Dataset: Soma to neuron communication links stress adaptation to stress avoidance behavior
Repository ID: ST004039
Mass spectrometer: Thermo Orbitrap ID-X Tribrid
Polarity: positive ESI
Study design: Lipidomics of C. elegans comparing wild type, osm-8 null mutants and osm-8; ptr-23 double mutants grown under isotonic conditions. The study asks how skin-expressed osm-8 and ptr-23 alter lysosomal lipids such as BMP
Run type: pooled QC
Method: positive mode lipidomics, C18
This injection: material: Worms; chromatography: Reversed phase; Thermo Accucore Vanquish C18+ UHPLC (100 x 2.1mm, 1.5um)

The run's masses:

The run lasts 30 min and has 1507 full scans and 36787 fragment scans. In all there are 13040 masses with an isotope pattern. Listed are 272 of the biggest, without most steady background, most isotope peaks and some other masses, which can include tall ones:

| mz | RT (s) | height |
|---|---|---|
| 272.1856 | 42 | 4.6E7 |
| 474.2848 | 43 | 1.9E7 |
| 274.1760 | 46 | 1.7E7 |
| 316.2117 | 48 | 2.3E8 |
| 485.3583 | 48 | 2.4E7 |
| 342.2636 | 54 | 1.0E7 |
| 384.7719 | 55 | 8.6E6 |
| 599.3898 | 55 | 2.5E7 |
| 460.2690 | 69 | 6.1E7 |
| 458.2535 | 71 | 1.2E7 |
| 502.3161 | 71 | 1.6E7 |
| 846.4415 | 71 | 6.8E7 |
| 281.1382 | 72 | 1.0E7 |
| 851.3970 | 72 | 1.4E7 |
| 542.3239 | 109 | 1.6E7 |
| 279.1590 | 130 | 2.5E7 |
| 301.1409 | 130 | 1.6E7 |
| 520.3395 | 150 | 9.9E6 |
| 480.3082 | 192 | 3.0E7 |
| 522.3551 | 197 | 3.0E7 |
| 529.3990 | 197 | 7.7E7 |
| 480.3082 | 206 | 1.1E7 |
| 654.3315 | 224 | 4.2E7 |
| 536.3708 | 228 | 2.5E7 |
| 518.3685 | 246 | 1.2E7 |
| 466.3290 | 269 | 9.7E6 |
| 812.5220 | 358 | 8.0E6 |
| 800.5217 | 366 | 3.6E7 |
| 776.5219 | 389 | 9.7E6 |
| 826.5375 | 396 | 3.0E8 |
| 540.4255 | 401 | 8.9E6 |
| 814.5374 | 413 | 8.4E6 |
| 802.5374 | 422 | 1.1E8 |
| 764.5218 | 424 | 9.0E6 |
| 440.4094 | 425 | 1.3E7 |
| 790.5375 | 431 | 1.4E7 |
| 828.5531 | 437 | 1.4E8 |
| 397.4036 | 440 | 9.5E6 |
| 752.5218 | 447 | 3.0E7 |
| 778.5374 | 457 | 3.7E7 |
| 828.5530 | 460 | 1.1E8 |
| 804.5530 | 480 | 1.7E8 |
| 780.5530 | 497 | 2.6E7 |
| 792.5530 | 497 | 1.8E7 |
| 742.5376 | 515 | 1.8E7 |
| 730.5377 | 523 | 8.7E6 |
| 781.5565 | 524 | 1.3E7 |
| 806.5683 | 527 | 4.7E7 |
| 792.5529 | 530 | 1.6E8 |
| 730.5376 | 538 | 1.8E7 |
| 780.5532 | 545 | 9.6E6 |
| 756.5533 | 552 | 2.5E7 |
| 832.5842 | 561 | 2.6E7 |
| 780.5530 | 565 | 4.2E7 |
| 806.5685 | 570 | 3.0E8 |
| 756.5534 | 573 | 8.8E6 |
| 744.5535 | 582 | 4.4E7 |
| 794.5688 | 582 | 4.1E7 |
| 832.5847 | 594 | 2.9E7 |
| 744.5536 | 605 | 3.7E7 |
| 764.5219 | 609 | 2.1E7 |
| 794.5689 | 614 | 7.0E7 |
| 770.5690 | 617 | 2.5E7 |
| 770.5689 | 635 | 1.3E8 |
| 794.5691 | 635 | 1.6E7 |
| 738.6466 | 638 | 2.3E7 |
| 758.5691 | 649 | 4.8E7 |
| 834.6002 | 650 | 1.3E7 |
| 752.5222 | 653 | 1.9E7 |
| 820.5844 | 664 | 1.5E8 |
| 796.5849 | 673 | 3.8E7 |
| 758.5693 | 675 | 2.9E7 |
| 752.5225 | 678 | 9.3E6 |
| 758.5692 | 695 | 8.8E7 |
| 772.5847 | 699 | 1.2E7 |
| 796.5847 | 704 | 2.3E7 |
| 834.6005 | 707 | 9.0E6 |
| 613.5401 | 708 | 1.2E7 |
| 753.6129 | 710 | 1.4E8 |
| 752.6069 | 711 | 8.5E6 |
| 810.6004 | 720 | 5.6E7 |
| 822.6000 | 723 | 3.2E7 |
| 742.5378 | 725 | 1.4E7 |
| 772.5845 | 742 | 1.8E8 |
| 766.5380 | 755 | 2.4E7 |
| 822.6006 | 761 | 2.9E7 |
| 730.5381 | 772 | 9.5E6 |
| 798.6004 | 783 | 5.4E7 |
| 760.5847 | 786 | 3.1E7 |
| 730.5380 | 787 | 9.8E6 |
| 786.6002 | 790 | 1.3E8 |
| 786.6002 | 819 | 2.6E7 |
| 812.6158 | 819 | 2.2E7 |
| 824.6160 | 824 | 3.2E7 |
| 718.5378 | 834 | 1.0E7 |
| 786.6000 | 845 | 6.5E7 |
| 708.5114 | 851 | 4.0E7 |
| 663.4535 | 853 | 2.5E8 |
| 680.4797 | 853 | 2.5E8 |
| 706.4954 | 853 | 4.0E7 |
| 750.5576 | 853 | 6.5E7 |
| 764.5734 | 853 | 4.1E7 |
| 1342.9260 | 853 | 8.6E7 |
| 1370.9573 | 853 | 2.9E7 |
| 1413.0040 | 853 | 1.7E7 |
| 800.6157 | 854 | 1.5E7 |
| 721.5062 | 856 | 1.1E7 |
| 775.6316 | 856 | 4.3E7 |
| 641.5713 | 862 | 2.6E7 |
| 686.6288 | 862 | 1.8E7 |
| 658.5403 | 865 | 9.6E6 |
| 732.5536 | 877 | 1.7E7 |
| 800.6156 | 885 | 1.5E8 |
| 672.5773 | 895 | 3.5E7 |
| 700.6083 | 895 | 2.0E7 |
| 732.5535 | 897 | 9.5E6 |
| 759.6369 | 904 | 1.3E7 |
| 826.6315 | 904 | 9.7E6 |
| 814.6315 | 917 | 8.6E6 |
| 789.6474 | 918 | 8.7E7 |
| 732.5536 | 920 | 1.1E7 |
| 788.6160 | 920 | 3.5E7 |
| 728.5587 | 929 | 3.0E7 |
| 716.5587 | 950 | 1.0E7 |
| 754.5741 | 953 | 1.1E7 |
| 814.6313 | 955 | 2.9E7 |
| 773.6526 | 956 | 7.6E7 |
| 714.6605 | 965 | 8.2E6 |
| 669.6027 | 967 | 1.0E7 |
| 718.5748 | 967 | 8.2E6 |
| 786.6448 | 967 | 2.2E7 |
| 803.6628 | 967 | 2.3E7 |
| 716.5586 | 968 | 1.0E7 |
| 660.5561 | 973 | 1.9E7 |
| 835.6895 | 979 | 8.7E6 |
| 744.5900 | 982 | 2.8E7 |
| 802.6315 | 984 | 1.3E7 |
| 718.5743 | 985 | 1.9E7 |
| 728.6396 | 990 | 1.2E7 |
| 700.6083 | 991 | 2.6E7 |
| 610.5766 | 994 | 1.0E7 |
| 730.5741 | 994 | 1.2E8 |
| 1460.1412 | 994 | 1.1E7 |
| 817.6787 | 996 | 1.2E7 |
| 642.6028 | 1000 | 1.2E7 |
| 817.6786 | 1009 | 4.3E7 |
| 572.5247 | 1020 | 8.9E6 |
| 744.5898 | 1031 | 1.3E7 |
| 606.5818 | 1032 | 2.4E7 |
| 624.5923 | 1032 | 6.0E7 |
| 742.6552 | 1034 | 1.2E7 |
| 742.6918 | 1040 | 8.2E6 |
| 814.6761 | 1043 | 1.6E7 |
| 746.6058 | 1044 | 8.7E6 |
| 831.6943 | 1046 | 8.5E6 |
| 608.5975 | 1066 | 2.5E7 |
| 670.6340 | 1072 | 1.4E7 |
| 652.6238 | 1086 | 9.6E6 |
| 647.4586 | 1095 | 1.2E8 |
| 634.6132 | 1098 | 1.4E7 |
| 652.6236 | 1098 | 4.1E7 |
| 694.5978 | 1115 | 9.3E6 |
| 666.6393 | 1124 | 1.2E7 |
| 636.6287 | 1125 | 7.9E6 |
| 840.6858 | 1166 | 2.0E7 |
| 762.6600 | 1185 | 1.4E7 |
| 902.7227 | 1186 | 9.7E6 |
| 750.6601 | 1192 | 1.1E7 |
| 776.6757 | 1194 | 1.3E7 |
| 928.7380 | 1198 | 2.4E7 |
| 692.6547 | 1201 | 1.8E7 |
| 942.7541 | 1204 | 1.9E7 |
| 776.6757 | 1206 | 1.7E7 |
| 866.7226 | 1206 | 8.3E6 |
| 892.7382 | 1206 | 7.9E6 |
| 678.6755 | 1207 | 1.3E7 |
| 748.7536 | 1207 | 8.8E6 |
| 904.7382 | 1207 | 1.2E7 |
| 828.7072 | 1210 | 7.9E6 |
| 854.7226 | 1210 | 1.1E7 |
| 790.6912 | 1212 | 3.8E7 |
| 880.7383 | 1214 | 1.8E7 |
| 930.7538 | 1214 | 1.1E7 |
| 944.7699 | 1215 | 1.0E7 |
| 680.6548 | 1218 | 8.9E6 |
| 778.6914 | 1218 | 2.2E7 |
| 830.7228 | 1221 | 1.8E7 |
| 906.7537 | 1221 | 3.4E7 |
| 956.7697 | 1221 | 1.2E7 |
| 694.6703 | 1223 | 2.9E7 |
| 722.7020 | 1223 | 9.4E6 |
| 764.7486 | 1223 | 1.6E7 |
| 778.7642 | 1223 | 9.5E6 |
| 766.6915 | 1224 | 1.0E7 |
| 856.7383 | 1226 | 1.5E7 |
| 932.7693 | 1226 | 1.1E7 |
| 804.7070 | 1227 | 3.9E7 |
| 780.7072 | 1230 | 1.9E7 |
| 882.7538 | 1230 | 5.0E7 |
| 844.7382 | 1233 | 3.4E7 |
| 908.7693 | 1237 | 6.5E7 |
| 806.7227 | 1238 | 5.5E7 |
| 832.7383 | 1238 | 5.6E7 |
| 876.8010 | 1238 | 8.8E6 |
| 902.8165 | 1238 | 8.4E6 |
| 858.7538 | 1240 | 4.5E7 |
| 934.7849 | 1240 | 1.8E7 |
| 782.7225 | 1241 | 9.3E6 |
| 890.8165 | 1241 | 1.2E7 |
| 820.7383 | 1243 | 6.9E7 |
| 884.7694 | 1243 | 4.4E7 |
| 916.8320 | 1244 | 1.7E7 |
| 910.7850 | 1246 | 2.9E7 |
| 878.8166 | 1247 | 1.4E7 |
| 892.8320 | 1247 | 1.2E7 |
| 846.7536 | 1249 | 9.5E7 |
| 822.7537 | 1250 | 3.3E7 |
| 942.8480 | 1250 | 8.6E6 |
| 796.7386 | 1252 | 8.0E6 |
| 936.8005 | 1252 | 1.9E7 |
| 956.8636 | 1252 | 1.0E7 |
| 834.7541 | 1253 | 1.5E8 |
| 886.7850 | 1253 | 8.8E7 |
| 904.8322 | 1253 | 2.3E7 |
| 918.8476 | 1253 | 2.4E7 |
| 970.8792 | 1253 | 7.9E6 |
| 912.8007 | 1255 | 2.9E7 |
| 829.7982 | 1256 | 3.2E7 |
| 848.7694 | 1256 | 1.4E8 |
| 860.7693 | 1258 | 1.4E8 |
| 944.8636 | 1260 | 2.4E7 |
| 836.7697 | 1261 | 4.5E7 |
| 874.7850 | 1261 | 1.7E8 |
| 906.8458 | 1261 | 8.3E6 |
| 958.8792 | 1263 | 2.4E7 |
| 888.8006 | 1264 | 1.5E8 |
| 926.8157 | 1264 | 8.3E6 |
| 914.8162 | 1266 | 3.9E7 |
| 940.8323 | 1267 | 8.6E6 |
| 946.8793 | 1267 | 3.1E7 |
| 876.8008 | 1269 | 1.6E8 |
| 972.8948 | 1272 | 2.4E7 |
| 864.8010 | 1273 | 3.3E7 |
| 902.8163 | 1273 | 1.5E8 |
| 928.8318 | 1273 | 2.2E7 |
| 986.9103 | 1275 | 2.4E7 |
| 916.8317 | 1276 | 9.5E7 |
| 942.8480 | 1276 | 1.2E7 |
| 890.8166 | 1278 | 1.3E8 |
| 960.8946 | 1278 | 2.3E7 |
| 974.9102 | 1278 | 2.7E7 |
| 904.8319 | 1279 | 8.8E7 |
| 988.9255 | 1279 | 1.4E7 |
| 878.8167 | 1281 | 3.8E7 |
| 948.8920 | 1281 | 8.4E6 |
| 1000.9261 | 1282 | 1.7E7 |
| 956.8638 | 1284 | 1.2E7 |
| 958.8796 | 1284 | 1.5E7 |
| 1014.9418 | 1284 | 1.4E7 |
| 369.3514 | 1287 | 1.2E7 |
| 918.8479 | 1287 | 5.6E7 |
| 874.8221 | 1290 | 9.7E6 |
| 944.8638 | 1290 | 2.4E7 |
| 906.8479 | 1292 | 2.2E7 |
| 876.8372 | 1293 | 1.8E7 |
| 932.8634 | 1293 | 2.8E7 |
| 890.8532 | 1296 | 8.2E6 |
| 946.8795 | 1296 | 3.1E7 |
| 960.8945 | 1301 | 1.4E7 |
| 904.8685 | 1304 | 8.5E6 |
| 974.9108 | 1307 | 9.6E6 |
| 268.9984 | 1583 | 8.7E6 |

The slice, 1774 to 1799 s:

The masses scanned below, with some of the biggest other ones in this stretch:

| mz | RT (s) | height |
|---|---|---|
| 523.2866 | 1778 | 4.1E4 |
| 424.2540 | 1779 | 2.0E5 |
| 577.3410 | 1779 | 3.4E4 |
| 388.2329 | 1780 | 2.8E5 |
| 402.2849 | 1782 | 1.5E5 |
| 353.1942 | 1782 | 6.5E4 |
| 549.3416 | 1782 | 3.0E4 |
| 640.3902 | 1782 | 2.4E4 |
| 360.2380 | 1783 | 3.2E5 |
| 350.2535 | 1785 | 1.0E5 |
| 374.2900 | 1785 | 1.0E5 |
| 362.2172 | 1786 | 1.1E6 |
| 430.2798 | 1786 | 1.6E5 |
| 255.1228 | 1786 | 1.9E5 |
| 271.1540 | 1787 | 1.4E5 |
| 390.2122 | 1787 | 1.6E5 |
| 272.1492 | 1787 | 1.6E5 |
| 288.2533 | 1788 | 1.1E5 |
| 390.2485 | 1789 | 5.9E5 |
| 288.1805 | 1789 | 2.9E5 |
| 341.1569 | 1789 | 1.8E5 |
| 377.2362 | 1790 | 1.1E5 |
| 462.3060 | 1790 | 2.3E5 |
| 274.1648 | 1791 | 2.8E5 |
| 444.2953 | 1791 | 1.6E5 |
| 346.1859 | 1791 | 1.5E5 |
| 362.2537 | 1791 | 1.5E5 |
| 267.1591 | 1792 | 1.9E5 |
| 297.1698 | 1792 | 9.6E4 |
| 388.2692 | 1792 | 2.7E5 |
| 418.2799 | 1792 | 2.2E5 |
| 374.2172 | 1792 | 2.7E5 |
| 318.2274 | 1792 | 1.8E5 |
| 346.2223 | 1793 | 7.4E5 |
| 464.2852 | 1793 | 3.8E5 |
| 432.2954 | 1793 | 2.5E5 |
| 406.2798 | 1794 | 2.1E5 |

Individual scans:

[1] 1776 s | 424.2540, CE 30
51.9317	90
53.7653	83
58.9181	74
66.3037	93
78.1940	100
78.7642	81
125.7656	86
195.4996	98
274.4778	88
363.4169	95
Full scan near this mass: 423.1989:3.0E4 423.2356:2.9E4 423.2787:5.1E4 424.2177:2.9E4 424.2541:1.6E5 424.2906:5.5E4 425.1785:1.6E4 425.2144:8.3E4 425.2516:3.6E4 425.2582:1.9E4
Best ion formula, uncertain: C19H38NO9+. Another ion of the same compound would help confirm this. Much of the strong signal is not assigned to this ion.

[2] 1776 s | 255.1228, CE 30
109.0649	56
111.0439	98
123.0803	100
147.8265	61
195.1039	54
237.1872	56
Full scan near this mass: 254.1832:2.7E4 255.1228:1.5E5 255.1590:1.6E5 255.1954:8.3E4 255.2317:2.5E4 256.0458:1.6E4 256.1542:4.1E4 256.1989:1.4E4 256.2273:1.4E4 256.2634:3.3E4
Best ion formula, uncertain: C13H19O5+. This scan alone may not settle the call. The spectrum may be mixed.
Peak formulas, by exact mass: m/z 123.0803 C8H11O+ | m/z 111.0439 C6H7O2+ | m/z 109.0649 C7H9O+

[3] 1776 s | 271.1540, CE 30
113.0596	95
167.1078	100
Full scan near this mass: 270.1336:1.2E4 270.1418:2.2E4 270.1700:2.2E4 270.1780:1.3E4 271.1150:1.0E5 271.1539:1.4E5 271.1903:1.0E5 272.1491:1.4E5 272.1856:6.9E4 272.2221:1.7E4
Composition C14H23O5+; not identified further. Another ion of the same compound would help confirm this. The spectrum may be mixed.

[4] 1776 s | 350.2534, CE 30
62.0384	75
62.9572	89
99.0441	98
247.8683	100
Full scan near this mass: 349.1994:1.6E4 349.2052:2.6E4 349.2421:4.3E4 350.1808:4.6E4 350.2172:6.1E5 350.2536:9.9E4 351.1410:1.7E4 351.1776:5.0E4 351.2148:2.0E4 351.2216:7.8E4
Composition C17H36NO6+; not identified further. This scan alone may not settle the call. Much of the strong signal is not assigned to this ion. The spectrum may be mixed.

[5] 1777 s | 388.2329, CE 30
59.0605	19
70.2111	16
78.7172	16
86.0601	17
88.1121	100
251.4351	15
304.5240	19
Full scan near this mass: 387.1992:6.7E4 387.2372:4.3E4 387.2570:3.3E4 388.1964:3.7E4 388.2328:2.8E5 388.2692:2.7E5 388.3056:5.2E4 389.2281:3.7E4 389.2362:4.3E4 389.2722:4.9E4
Best ion formula, uncertain: C19H34NO7+. This scan alone may not settle the call. The spectrum may be mixed.
Peak formulas, by exact mass: m/z 88.1121 C5H14N+ | m/z 86.0601 C4H8NO+

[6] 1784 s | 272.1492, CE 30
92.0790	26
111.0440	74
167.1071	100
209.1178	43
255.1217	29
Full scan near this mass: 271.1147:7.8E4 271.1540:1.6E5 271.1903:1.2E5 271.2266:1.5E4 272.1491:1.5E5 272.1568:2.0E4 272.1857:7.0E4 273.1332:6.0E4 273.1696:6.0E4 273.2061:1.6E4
Best ion formula, uncertain: C13H22NO5+.
Peak formulas, by exact mass: m/z 255.1217 C13H19O5+ (loss of NH3) | m/z 209.1178 C12H17O3+ (loss of CH5NO2) | m/z 167.1071 C10H15O2+ | m/z 111.0440 C6H7O2+

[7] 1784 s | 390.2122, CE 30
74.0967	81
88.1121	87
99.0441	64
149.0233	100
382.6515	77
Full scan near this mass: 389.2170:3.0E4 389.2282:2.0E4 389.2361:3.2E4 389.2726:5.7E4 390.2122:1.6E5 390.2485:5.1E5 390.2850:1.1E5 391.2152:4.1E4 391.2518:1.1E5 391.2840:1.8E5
Best ion formula, uncertain: C18H32NO8+. The spectrum may be mixed.
Peak formulas, by exact mass: m/z 149.0233 C8H5O3+ | m/z 99.0441 C5H7O2+ | m/z 88.1121 C5H14N+ | m/z 74.0967 C4H12N+

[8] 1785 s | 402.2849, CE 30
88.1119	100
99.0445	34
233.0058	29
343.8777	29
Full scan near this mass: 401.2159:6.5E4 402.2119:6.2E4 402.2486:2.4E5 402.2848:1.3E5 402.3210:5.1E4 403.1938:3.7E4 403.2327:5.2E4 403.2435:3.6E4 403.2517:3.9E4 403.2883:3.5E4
Best ion formula, uncertain: C21H40NO6+. The spectrum may be mixed.
Peak formulas, by exact mass: m/z 99.0445 C5H7O2+ | m/z 88.1119 C5H14N+

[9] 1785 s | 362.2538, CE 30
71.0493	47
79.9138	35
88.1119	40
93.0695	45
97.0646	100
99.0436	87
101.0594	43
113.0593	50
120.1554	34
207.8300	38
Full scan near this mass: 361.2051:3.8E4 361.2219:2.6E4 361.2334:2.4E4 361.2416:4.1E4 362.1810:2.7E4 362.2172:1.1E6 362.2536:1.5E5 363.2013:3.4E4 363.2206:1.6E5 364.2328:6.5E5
Best ion formula, uncertain: C18H36NO6+. The spectrum may be mixed.
Peak formulas, by exact mass: m/z 113.0593 C6H9O2+ | m/z 101.0594 C5H9O2+ | m/z 99.0436 C5H7O2+ | m/z 97.0646 C6H9O+ | m/z 93.0695 C7H9+ | m/z 88.1119 C5H14N+ | m/z 71.0493 C4H7O+

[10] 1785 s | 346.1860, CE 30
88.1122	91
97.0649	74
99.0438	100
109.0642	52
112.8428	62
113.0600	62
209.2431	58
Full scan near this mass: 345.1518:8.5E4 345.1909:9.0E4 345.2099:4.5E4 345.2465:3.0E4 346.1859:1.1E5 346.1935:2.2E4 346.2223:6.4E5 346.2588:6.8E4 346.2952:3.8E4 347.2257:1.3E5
Composition C16H28NO7+; not identified further. This scan alone may not settle the call. The spectrum may be mixed.
Peak formulas, by exact mass: m/z 113.0600 C6H9O2+ | m/z 109.0642 C7H9O+ | m/z 99.0438 C5H7O2+ | m/z 97.0649 C6H9O+ | m/z 88.1122 C5H14N+

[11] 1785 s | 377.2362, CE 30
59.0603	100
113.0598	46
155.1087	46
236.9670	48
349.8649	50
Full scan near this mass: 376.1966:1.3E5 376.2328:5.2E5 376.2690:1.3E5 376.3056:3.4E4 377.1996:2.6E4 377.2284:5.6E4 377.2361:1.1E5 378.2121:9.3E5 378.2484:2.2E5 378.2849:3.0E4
Best ion formula, uncertain: C18H34NO7+. The selected precursor is its M+1 isotope peak. The spectrum may be mixed.

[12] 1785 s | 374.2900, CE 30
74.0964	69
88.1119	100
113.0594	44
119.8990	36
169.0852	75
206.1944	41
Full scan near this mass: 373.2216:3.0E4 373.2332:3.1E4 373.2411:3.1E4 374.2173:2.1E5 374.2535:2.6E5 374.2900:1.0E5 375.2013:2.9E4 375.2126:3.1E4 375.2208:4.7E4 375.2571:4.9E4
Best ion formula, uncertain: C20H40NO5+. The spectrum may be mixed.
Peak formulas, by exact mass: m/z 169.0852 C9H13O3+ | m/z 113.0594 C6H9O2+ | m/z 88.1119 C5H14N+ | m/z 74.0964 C4H12N+

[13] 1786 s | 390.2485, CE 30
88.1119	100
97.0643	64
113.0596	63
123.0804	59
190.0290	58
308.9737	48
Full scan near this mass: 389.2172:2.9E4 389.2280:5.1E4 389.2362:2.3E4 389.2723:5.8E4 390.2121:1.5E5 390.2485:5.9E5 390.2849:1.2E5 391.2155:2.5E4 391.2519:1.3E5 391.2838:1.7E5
Best ion formula, uncertain: C19H36NO7+.
Peak formulas, by exact mass: m/z 123.0804 C8H11O+ | m/z 113.0596 C6H9O2+ | m/z 97.0643 C6H9O+ | m/z 88.1119 C5H14N+

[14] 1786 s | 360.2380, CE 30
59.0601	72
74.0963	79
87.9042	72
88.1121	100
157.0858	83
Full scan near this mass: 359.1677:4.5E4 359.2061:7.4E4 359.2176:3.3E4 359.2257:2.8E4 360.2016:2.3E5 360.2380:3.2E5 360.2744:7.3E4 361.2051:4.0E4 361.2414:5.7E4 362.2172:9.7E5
Best ion formula, uncertain: C18H34NO6+. This scan alone may not settle the call. The spectrum may be mixed.
Peak formulas, by exact mass: m/z 157.0858 C8H13O3+ | m/z 88.1121 C5H14N+ | m/z 74.0963 C4H12N+

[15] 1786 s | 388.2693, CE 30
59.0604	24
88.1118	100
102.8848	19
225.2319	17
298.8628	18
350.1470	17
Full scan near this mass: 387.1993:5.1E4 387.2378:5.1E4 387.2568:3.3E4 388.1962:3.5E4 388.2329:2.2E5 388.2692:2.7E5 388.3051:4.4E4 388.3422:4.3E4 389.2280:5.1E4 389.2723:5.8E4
Best ion formula, uncertain: C20H38NO6+. This scan alone may not settle the call. The spectrum may be mixed.
Peak formulas, by exact mass: m/z 88.1118 C5H14N+

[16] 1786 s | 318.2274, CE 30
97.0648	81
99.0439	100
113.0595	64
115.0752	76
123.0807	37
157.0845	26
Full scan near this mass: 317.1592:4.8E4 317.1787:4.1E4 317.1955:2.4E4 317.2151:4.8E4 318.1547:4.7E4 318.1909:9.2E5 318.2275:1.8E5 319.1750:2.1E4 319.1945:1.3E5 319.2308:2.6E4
Best ion formula, uncertain: C16H32NO5+. The spectrum may be mixed.
Peak formulas, by exact mass: m/z 123.0807 C8H11O+ | m/z 115.0752 C6H11O2+ | m/z 113.0595 C6H9O2+ | m/z 99.0439 C5H7O2+ | m/z 97.0648 C6H9O+

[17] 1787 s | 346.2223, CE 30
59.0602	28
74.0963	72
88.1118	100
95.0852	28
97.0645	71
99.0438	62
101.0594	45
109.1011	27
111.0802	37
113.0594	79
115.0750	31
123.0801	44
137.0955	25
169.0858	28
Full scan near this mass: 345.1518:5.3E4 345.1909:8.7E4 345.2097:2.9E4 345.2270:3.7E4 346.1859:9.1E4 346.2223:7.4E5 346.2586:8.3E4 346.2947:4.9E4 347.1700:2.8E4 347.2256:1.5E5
Best ion formula, uncertain: C17H32NO6+. This scan alone may not settle the call.
Peak formulas, by exact mass: m/z 169.0858 C9H13O3+ | m/z 137.0955 C9H13O+ | m/z 123.0801 C8H11O+ | m/z 115.0750 C6H11O2+ | m/z 113.0594 C6H9O2+ | m/z 111.0802 C7H11O+ | m/z 109.1011 C8H13+ | m/z 101.0594 C5H9O2+ | m/z 99.0438 C5H7O2+ | m/z 97.0645 C6H9O+ | m/z 95.0852 C7H11+ | m/z 88.1118 C5H14N+ | m/z 74.0963 C4H12N+

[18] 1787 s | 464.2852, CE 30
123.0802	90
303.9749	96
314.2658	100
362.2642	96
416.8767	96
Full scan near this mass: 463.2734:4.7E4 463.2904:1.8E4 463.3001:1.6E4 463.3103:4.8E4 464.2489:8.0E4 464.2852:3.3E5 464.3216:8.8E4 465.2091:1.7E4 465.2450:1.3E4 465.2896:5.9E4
Best ion formula, uncertain: C22H42NO9+. Another ion of the same compound would help confirm this.

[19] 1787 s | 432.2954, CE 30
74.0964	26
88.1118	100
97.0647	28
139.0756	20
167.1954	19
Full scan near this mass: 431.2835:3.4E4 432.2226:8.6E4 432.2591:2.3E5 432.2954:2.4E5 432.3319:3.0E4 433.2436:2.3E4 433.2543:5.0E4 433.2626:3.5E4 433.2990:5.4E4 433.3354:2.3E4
Best ion formula, uncertain: C22H42NO7+. The spectrum may be mixed.
Peak formulas, by exact mass: m/z 139.0756 C8H11O2+ | m/z 97.0647 C6H9O+ | m/z 88.1118 C5H14N+ | m/z 74.0964 C4H12N+

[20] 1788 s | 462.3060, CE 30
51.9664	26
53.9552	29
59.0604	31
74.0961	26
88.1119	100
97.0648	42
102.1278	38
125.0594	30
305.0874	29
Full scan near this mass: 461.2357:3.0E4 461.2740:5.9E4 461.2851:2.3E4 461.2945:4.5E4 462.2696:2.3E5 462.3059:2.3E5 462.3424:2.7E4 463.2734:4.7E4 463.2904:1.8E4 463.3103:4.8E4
Best ion formula, uncertain: C23H44NO8+. Another ion of the same compound would help confirm this. The spectrum may be mixed.
Peak formulas, by exact mass: m/z 125.0594 C7H9O2+ | m/z 102.1278 C6H16N+ | m/z 97.0648 C6H9O+ | m/z 88.1119 C5H14N+ | m/z 74.0961 C4H12N+

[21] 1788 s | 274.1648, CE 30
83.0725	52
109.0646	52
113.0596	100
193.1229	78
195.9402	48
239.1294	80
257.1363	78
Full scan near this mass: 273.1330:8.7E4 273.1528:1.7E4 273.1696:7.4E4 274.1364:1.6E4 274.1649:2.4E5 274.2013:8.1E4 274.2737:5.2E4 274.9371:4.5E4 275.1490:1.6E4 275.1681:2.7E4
Best ion formula, uncertain: C13H24NO5+.
Peak formulas, by exact mass: m/z 193.1229 C12H17O2+ | m/z 113.0596 C6H9O2+ | m/z 109.0646 C7H9O+

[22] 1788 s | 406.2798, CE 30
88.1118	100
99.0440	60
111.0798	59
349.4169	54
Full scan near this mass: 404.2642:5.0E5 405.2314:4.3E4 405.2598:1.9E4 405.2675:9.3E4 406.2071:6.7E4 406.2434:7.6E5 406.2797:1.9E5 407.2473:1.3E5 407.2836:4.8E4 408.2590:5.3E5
Best ion formula, uncertain: C20H40NO7+. This scan alone may not settle the call. The spectrum may be mixed.
Peak formulas, by exact mass: m/z 111.0798 C7H11O+ | m/z 99.0440 C5H7O2+ | m/z 88.1118 C5H14N+

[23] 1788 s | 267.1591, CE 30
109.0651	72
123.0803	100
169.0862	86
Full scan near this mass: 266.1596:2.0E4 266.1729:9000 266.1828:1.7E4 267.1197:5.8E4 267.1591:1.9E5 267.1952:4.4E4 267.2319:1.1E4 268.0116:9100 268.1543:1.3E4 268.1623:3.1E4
Composition C15H23O4+; not identified further.
Peak formulas, by exact mass: m/z 169.0862 C9H13O3+ (loss of C6H10O) | m/z 123.0803 C8H11O+ | m/z 109.0651 C7H9O+

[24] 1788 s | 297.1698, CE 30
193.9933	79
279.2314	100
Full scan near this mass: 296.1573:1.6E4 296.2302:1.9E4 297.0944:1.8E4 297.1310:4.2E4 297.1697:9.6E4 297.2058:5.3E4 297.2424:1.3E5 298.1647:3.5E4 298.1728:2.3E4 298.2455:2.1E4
Best ion formula, uncertain: C16H25O5+. Another ion of the same compound would help confirm this. The spectrum may be mixed.

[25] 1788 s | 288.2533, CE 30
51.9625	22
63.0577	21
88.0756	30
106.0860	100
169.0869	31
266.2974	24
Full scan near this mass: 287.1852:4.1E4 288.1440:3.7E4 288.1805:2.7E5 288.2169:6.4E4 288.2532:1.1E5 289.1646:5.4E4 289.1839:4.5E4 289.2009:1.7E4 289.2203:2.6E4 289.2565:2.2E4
[M+H]+ of C16H33NO3; a weak lead is Lauryl diethanolamide, CCCCCCCCCCCC(=O)N(CCO)CCO or something close to it. The spectrum may be mixed.
Peak formulas, by exact mass: m/z 106.0860 C4H12NO2+ | m/z 88.0756 C4H10NO+

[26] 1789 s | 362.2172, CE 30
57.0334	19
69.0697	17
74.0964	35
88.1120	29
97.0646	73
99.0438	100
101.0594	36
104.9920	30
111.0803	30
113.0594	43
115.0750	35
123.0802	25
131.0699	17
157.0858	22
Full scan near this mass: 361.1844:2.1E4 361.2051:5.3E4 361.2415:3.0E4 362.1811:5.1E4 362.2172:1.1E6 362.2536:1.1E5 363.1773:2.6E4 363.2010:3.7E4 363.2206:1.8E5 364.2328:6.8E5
Best ion formula, uncertain: C17H32NO7+.
Structure candidates for C17H28O7 [M+NH4]+, most likely first: 0.15 Monic acid A, CC(=CC(=O)O)CC1OCC(CC2OC2C(C)C(C)O)C(O)C1O | 0.06 CC(=CC(=O)O)C(O)C1OCC(CC=CC(C)C(C)O)C(O)C1O | 0.79 something else
Peak formulas, by exact mass: m/z 157.0858 C8H13O3+ | m/z 131.0699 C6H11O3+ | m/z 123.0802 C8H11O+ | m/z 115.0750 C6H11O2+ | m/z 113.0594 C6H9O2+ | m/z 111.0803 C7H11O+ | m/z 101.0594 C5H9O2+ | m/z 99.0438 C5H7O2+ | m/z 97.0646 C6H9O+ | m/z 88.1120 C5H14N+ | m/z 74.0964 C4H12N+ | m/z 69.0697 C5H9+ | m/z 57.0334 C3H5O+

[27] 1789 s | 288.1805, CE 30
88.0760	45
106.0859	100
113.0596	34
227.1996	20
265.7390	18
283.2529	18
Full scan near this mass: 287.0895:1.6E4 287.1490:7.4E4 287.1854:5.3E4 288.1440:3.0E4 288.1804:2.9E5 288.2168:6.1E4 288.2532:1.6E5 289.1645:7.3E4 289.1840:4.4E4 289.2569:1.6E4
Composition C14H26NO5+; not identified further. This scan alone may not settle the call.
Peak formulas, by exact mass: m/z 113.0596 C6H9O2+ | m/z 106.0859 C4H12NO2+ | m/z 88.0760 C4H10NO+

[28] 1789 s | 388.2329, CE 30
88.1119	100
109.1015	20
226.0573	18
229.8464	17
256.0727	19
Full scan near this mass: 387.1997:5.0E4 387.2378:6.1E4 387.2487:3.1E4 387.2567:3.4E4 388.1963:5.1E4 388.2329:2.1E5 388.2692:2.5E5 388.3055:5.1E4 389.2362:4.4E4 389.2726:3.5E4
Best ion formula, uncertain: C19H34NO7+. This scan alone may not settle the call. The spectrum may be mixed.
Peak formulas, by exact mass: m/z 109.1015 C8H13+ | m/z 88.1119 C5H14N+

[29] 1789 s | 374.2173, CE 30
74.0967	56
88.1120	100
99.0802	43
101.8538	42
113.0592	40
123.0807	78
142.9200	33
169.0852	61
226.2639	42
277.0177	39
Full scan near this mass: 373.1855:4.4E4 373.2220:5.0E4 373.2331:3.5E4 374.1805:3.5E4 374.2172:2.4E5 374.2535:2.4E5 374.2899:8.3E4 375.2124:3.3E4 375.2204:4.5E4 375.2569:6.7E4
Best ion formula, uncertain: C18H32NO7+. This scan alone may not settle the call. The spectrum may be mixed.
Peak formulas, by exact mass: m/z 169.0852 C9H13O3+ | m/z 123.0807 C8H11O+ | m/z 113.0592 C6H9O2+ | m/z 99.0802 C6H11O+ | m/z 88.1120 C5H14N+ | m/z 74.0967 C4H12N+

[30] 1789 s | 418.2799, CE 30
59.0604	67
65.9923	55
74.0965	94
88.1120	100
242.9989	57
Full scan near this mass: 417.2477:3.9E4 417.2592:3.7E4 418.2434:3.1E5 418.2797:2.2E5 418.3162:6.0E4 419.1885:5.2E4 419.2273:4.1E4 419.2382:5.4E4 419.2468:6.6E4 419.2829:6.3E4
Best ion formula, uncertain: C21H40NO7+. This scan alone may not settle the call. The spectrum may be mixed.
Peak formulas, by exact mass: m/z 88.1120 C5H14N+ | m/z 74.0965 C4H12N+

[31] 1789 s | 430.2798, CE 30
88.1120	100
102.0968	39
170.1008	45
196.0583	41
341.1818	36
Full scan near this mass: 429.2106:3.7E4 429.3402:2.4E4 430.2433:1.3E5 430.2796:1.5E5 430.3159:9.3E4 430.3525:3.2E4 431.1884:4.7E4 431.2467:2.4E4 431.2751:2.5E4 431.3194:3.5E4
Best ion formula, uncertain: C22H40NO7+. Another ion of the same compound would help confirm this. The spectrum may be mixed.
Peak formulas, by exact mass: m/z 341.1818 C17H27NO6+• | m/z 88.1120 C5H14N+

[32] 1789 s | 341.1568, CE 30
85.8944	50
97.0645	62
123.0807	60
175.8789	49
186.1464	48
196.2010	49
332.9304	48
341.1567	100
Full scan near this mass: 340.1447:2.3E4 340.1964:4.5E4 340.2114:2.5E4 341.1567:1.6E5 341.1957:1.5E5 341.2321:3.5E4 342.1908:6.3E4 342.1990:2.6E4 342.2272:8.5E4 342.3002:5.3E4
Composition C15H26NaO7+; not identified further. Another ion of the same compound would help confirm this. Much of the strong signal is not assigned to this ion. The spectrum may be mixed.

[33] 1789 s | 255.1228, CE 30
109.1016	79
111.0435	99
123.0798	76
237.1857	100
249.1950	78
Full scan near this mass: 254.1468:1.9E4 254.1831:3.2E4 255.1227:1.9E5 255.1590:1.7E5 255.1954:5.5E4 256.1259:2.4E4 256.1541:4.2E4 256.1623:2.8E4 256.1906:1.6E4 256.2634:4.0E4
Composition C13H19O5+; not identified further. This scan alone may not settle the call. The spectrum may be mixed.
Peak formulas, by exact mass: m/z 123.0798 C8H11O+ | m/z 111.0435 C6H7O2+ | m/z 109.1016 C8H13+

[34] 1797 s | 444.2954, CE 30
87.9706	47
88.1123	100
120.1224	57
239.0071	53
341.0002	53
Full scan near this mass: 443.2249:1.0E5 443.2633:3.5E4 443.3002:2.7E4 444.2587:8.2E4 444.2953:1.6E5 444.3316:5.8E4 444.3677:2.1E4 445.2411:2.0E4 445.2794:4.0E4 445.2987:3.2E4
Best ion formula, uncertain: C23H42NO7+. This scan alone may not settle the call. Much of the strong signal is not assigned to this ion. The spectrum may be mixed.

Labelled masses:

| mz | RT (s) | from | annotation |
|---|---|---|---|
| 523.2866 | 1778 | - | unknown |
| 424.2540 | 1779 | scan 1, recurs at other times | tentatively C19H38NO9+ (the spectrum may be mixed) (perhaps background, or a peak's tail) |
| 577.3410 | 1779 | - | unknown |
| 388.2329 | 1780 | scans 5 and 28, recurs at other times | tentatively C19H34NO7+ (the spectrum may be mixed) (perhaps background, or a peak's tail) |
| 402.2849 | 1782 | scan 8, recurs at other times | tentatively C21H40NO6+ (the spectrum may be mixed) (perhaps background, or a peak's tail) |
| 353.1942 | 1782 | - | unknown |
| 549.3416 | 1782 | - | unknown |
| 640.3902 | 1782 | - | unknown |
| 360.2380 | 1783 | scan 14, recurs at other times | tentatively C18H34NO6+ (the spectrum may be mixed) (perhaps background, or a peak's tail) |
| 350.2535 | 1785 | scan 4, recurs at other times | probably C17H36NO6+ (the spectrum may be mixed) (perhaps background, or a peak's tail) |
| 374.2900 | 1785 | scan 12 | tentatively C20H40NO5+ (the spectrum may be mixed) |
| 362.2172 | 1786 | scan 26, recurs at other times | tentatively C17H32NO7+ (perhaps background, or a peak's tail) |
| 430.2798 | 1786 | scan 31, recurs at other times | tentatively C22H40NO7+ (the spectrum may be mixed) (perhaps background, or a peak's tail) |
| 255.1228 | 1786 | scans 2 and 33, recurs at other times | tentatively C13H19O5+ (the spectrum may be mixed) (perhaps background, or a peak's tail) |
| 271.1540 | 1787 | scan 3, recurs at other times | probably C14H23O5+ (the spectrum may be mixed) (perhaps background, or a peak's tail) |
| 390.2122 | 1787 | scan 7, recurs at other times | tentatively C18H32NO8+ (the spectrum may be mixed) (perhaps background, or a peak's tail) |
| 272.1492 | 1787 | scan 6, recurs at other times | tentatively C13H22NO5+ (perhaps background, or a peak's tail) |
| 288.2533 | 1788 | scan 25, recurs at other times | tentatively Lauryl diethanolamide or an isomer, C16H33NO3 [M+H]+ (the spectrum may be mixed), usually a lab contaminant (perhaps background, or a peak's tail) |
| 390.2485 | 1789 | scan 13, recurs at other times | tentatively C19H36NO7+ (perhaps background, or a peak's tail) |
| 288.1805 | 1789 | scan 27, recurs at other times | probably C14H26NO5+ (perhaps background, or a peak's tail) |
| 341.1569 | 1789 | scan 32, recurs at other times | probably C15H26NaO7+ (the spectrum may be mixed) (perhaps background, or a peak's tail) |
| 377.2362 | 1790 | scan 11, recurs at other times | perhaps an isotope peak of C18H34NO7+ (perhaps background, or a peak's tail) |
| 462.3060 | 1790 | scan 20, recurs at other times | tentatively C23H44NO8+ (the spectrum may be mixed) (perhaps background, or a peak's tail) |
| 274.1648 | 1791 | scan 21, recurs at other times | tentatively C13H24NO5+ (perhaps background, or a peak's tail) |
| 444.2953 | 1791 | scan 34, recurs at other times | tentatively C23H42NO7+ (the spectrum may be mixed) (perhaps background, or a peak's tail) |
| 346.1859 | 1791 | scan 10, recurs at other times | probably C16H28NO7+ (the spectrum may be mixed) (perhaps background, or a peak's tail) |
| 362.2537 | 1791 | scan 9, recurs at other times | tentatively C18H36NO6+ (the spectrum may be mixed) (perhaps background, or a peak's tail) |
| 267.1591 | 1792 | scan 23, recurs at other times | C15H23O4+ (perhaps background, or a peak's tail) |
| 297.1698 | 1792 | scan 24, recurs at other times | tentatively C16H25O5+ (the spectrum may be mixed) (perhaps background, or a peak's tail) |
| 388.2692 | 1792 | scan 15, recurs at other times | tentatively C20H38NO6+ (the spectrum may be mixed) (perhaps background, or a peak's tail) |
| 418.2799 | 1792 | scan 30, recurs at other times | tentatively C21H40NO7+ (the spectrum may be mixed) (perhaps background, or a peak's tail) |
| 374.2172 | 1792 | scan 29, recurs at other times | tentatively C18H32NO7+ (the spectrum may be mixed) (perhaps background, or a peak's tail) |
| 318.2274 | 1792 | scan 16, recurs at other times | tentatively C16H32NO5+ (the spectrum may be mixed) (perhaps background, or a peak's tail) |
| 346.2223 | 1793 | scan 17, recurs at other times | tentatively C17H32NO6+ (perhaps background, or a peak's tail) |
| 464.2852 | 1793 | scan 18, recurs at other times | tentatively C22H42NO9+ (perhaps background, or a peak's tail) |
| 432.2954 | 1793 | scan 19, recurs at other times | tentatively C22H42NO7+ (the spectrum may be mixed) (perhaps background, or a peak's tail) |
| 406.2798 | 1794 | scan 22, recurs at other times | tentatively C20H40NO7+ (the spectrum may be mixed) (perhaps background, or a peak's tail) |